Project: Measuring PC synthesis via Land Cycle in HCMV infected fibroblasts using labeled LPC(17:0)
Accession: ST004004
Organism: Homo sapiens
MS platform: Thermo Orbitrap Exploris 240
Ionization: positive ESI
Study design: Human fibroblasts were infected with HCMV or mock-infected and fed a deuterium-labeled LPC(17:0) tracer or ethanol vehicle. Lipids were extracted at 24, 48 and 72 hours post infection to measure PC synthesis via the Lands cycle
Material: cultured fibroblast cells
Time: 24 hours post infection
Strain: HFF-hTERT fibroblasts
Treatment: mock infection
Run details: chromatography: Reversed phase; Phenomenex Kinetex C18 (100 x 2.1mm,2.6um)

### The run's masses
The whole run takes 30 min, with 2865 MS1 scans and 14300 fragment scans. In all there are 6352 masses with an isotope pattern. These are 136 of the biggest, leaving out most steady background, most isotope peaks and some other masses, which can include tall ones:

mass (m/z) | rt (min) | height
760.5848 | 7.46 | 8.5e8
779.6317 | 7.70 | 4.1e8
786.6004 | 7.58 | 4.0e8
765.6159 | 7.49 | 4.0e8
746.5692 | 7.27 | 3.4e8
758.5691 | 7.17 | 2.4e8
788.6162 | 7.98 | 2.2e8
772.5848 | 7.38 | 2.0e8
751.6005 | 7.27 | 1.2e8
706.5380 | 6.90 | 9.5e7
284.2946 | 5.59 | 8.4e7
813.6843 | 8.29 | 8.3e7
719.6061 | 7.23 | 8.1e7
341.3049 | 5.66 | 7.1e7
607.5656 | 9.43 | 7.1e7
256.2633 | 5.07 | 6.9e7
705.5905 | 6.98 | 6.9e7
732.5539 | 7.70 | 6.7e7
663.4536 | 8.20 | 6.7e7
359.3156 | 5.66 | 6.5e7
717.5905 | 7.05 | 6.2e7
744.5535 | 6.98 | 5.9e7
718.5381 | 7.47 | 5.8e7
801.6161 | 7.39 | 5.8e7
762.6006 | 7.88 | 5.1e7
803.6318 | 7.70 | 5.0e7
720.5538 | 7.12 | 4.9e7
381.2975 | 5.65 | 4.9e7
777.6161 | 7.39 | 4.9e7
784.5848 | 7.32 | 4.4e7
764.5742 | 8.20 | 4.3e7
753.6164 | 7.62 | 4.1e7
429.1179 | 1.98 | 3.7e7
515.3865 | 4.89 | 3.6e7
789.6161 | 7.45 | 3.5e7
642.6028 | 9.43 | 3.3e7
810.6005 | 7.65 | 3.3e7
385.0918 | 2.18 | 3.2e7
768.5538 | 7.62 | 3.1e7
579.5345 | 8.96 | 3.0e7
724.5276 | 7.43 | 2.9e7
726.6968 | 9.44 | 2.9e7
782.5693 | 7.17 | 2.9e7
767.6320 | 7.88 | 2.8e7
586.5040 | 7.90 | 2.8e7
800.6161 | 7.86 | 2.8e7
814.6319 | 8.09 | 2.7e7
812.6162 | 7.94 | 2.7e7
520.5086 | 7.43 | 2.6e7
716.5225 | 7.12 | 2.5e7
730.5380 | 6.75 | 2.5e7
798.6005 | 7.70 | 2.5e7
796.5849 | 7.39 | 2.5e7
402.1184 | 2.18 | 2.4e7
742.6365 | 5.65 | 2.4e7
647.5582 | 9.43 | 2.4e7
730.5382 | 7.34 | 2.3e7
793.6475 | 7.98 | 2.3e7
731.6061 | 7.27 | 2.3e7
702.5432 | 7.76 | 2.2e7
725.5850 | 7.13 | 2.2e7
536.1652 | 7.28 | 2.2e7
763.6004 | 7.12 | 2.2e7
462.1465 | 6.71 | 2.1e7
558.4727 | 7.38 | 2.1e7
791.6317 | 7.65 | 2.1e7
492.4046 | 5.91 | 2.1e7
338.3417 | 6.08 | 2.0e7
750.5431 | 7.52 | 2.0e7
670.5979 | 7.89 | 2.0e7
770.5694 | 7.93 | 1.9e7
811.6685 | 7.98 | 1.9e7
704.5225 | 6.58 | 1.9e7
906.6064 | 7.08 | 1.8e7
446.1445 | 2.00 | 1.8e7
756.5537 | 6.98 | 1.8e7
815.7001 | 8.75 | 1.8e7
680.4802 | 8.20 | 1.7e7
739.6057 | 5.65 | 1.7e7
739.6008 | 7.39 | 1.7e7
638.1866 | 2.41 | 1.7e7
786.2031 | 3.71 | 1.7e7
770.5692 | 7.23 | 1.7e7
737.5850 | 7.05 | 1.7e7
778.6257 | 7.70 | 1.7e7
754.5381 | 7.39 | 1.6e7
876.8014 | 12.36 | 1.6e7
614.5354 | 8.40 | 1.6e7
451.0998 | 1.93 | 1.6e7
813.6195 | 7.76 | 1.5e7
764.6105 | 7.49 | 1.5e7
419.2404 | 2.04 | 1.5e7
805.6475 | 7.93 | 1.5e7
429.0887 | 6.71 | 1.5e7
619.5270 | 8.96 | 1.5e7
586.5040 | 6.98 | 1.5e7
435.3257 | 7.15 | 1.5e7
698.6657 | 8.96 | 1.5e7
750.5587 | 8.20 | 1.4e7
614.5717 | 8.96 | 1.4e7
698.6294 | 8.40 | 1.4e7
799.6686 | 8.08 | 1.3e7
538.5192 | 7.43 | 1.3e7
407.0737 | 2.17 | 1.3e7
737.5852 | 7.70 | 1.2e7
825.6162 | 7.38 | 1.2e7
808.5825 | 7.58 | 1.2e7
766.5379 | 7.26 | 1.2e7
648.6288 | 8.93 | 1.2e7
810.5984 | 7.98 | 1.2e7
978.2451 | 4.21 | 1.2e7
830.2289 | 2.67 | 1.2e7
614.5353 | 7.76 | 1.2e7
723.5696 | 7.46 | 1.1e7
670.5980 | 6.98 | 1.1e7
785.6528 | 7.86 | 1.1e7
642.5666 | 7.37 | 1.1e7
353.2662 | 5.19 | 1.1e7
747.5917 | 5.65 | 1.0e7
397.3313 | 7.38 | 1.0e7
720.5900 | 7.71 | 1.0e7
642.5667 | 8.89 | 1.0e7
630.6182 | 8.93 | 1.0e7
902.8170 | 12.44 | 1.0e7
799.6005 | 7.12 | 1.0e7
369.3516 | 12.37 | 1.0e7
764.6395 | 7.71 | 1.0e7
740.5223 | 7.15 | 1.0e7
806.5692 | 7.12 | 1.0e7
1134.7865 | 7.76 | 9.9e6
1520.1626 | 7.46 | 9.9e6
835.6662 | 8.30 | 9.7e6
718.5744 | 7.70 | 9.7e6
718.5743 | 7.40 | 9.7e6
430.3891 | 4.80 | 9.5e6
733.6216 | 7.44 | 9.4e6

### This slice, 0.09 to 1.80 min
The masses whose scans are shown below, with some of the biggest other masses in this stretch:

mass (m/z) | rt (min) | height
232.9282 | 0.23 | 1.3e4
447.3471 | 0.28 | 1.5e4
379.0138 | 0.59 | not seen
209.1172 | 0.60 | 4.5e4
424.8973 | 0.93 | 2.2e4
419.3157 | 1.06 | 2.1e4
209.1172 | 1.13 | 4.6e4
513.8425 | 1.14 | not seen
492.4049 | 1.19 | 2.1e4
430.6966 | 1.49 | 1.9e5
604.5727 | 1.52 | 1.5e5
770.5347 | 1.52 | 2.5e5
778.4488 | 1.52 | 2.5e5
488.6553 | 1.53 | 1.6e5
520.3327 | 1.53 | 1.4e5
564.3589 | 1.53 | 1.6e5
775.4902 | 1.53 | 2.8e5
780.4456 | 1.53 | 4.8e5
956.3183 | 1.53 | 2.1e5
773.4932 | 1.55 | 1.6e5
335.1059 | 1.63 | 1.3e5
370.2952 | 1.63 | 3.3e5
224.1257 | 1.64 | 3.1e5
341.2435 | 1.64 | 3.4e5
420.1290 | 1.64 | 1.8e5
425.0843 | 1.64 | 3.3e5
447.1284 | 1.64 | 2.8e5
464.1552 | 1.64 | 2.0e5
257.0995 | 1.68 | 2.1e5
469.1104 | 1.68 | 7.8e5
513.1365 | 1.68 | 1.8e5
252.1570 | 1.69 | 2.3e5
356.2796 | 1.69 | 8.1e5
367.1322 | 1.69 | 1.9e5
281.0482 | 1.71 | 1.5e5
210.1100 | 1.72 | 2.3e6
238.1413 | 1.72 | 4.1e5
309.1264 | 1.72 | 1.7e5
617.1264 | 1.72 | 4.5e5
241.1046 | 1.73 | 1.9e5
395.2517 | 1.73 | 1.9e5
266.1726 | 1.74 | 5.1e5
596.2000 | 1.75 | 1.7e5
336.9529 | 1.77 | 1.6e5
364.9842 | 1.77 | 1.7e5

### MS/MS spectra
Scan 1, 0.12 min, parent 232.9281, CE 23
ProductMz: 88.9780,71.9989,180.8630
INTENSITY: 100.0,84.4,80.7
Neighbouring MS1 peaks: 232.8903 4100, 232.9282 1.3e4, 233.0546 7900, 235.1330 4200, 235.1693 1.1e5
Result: Best ion formula, uncertain: C5H3ClNaO5S+. This ion alone may not settle the call.

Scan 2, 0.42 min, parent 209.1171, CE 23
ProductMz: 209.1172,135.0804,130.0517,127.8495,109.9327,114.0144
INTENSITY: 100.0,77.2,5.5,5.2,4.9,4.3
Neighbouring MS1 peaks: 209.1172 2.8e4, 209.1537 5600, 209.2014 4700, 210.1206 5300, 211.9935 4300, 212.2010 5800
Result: Ion formula C12H17O3+; adduct and structure open. Confidence 0.93.
Peak assignments: 209.1172: C12H17O3+ precursor | 135.0804: C9H11O+ (C3H6O2 lost)

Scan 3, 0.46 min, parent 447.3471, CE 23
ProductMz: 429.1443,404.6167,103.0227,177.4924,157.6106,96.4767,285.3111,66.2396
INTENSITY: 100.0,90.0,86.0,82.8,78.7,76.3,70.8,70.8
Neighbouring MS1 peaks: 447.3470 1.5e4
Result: Best ion formula, uncertain: C28H47O4+. Some main peaks are unassigned, so the spectrum may be mixed.

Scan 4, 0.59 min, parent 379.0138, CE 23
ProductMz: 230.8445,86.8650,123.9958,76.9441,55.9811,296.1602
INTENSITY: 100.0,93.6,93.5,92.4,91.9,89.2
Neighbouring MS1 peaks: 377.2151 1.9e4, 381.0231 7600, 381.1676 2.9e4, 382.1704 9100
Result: Likely inorganic or metal-containing ion. Confidence 0.65.

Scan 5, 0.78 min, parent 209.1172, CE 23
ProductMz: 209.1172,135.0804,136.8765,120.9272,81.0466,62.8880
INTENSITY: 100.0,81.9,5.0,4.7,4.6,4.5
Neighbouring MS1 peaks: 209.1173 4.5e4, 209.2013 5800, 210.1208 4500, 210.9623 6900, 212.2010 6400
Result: Ion formula C12H17O3+; adduct and structure open. Confidence 0.98.
Peak assignments: 209.1172: C12H17O3+ precursor | 135.0804: C9H11O+ (C3H6O2 lost)

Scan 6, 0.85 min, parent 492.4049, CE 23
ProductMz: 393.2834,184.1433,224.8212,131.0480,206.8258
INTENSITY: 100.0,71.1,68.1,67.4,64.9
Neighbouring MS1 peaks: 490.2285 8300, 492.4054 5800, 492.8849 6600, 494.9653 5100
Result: Best ion formula, uncertain: C30H54NO4+. This scan alone may not settle the call. Some main peaks are unassigned, so the spectrum may be mixed. The spectrum may be mixed.

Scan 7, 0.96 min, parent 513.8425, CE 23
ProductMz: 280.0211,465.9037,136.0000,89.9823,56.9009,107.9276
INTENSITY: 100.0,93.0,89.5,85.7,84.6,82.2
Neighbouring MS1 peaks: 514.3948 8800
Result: Likely inorganic or metal-containing ion. Confidence 0.65.

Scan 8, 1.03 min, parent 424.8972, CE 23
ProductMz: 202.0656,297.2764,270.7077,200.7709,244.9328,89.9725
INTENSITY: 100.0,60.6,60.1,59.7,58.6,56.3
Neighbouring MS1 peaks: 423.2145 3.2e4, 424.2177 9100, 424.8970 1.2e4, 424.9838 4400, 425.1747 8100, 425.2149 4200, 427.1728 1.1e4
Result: Likely inorganic or metal-containing ion. Confidence 0.65. The spectrum may be mixed.

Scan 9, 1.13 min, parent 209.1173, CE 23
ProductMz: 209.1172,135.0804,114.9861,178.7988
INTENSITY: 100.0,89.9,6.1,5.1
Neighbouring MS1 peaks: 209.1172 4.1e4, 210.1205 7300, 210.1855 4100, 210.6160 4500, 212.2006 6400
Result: Ion formula C12H17O3+; adduct and structure open. Confidence 0.98.
Peak assignments: 209.1172: C12H17O3+ precursor | 135.0804: C9H11O+ (C3H6O2 lost)

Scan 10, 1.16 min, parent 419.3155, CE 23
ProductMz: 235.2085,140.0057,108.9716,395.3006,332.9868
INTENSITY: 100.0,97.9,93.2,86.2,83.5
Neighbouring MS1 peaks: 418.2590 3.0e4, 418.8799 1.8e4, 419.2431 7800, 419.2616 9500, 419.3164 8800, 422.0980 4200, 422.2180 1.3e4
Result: Best ion formula, uncertain: C26H43O4+. Some main peaks are unassigned, so the spectrum may be mixed. The spectrum may be mixed.

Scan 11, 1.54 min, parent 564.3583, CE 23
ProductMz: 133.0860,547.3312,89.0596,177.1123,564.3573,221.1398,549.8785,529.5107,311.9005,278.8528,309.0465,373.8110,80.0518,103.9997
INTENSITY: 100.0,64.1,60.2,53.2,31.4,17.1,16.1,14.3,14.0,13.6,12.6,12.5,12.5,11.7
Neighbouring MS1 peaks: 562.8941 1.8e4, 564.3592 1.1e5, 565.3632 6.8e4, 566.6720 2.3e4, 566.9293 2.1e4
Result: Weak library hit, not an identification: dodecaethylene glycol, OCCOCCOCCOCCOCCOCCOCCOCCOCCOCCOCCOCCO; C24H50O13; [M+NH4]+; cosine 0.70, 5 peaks. No confident formula. Mass differences fit NH3 to 547.3312.

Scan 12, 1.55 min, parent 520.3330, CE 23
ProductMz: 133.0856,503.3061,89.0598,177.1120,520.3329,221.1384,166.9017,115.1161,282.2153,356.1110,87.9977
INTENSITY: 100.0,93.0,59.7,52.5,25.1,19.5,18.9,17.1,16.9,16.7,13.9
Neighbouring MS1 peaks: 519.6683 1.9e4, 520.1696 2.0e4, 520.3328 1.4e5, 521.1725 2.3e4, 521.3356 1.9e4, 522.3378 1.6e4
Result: [M+NH4]+ of C22H46O12: undecaethylene glycol, OCCOCCOCCOCCOCCOCCOCCOCCOCCOCCOCCO, or an isomer much like it. Confidence 0.94. Likely class: Organooxygen compounds.
Peak assignments: 520.3329: C22H50NO12+ precursor | 503.3061: C22H47O12+ (NH3 lost) | 221.1384: C10H21O5+ | 177.1120: C8H17O4+ | 133.0856: C6H13O3+ | 89.0598: C4H9O2+
Candidates for C22H46O12 [M+NH4]+, with the chance of each: undecaethylene glycol, OCCOCCOCCOCCOCCOCCOCCOCCOCCOCCOCCO, p=46% | other, p=54%

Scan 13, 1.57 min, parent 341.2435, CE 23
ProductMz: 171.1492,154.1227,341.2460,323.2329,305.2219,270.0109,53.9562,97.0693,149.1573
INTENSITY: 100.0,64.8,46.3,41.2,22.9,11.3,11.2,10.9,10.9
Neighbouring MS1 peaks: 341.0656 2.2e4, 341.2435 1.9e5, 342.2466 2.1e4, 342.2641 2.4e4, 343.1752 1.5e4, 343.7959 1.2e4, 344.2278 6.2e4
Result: Ion C18H33N2O4+, likely [M+H]+ of C18H32N2O4; structure open. Confidence 0.92.
Peak assignments: 341.2460: C18H33N2O4+ precursor | 323.2329: C18H31N2O3+ (H2O lost) | 305.2219: C18H29N2O2+ (2 H2O lost) | 171.1492: C9H19N2O+ | 154.1227: C9H16NO+

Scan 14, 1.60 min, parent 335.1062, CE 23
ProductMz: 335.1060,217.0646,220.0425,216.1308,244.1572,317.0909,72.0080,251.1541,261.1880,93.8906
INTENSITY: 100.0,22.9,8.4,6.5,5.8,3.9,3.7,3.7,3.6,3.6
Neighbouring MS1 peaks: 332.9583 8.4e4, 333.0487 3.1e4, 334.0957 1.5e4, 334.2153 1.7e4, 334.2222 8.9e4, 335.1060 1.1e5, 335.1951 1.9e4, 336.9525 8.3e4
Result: Ion C16H19N2O4S+, likely [M+H]+ of C16H18N2O4S; structure open. Confidence 0.95.
Peak assignments: 335.1060: C16H19N2O4S+ precursor | 220.0425: C11H10NO2S+ | 217.0646: C8H13N2O3S+ | 72.0080: C2H2NO2+
Candidates for C16H18N2O4S [M+H]+, with the chance of each: Penicillin G, CC1(C)SC2C(NC(=O)Cc3ccccc3)C(=O)N2C1C(=O)O, p=35% | other, p=65%

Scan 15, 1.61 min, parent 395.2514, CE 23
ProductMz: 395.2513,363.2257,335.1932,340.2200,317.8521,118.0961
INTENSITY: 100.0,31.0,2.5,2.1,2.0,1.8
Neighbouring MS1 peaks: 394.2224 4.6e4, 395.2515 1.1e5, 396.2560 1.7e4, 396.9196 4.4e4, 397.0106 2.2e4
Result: Best ion formula, uncertain: C19H36N2NaO5+. Confidence 0.62. Likely class: Carboxylic acids and derivatives.
Peak assignments: 395.2513: C19H36N2NaO5+ precursor | 363.2257: C18H32N2NaO4+ (CH4O lost) | 335.1932: C16H28N2NaO4+ (C3H8O lost)

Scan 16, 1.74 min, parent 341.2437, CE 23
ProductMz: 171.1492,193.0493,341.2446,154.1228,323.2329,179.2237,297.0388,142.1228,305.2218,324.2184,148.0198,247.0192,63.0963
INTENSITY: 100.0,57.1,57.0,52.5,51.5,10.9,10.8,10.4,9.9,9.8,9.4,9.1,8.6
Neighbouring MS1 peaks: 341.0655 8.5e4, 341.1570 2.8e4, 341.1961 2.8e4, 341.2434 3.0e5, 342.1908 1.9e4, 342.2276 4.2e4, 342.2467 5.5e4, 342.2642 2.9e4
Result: Best ion formula, uncertain: C18H33N2O4+. Confidence 0.73.
Peak assignments: 341.2446: C18H33N2O4+ precursor | 323.2329: C18H31N2O3+ (H2O lost) | 305.2218: C18H29N2O2+ (2 H2O lost) | 171.1492: C9H19N2O+ | 154.1228: C9H16NO+ | 142.1228: C8H16NO+

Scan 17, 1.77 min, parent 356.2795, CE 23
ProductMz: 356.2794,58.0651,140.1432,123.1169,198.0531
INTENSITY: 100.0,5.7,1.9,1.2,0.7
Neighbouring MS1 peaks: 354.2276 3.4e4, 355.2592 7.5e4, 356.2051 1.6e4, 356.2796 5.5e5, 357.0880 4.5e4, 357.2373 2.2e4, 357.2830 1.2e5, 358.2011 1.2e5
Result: Ion C20H38NO4+, likely [M+H]+ of C20H37NO4; structure open. Confidence 0.96. Likely class: Fatty Acyls.
Peak assignments: 356.2794: C20H38NO4+ precursor | 140.1432: C9H18N+ | 123.1169: C9H15+ | 58.0651: C3H8N+

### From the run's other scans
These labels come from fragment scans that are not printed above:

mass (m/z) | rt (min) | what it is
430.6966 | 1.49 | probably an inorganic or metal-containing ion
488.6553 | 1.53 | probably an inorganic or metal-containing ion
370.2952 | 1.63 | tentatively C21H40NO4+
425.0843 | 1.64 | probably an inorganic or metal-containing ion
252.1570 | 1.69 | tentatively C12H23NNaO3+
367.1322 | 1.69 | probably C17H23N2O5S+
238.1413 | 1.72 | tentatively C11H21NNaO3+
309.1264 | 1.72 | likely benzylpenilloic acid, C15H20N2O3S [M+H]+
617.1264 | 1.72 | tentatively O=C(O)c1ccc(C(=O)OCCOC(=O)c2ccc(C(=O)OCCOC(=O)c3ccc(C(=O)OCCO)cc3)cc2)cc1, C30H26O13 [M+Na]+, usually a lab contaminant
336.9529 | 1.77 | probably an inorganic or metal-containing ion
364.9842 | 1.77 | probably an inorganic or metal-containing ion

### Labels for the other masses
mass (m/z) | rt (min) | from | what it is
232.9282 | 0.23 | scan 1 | tentatively C5H3ClNaO5S+
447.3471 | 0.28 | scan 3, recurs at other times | tentatively C28H47O4+ (the spectrum may be mixed) (perhaps background, or a peak's tail)
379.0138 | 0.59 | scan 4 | probably an inorganic or metal-containing ion (not in the survey scan, so doubtful)
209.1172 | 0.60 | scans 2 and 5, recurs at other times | C12H17O3+ (perhaps background, or a peak's tail)
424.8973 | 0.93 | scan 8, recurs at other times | probably an inorganic or metal-containing ion (perhaps background, or a peak's tail)
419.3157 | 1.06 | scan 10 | tentatively C26H43O4+ (the spectrum may be mixed)
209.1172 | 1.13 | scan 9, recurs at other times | C12H17O3+ (perhaps background, or a peak's tail)
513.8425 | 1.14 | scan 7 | probably an inorganic or metal-containing ion (not in the survey scan, so doubtful)
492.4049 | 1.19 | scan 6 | tentatively C30H54NO4+ (the spectrum may be mixed)
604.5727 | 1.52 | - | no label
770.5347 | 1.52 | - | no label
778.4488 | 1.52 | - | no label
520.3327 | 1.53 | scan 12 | undecaethylene glycol or an isomer, C22H46O12 [M+NH4]+, usually a lab contaminant
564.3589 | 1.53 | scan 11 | no label
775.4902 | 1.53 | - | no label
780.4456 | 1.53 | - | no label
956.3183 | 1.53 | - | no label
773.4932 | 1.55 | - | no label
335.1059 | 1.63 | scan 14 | probably C16H18N2O4S [M+H]+
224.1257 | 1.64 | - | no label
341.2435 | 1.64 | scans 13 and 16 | probably C18H32N2O4 [M+H]+
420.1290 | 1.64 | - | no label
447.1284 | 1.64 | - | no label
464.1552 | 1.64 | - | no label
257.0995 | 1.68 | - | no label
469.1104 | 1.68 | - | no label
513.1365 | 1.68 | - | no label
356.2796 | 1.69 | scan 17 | probably C20H37NO4 [M+H]+
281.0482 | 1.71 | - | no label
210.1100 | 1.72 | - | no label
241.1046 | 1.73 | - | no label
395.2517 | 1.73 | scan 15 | tentatively C19H36N2NaO5+
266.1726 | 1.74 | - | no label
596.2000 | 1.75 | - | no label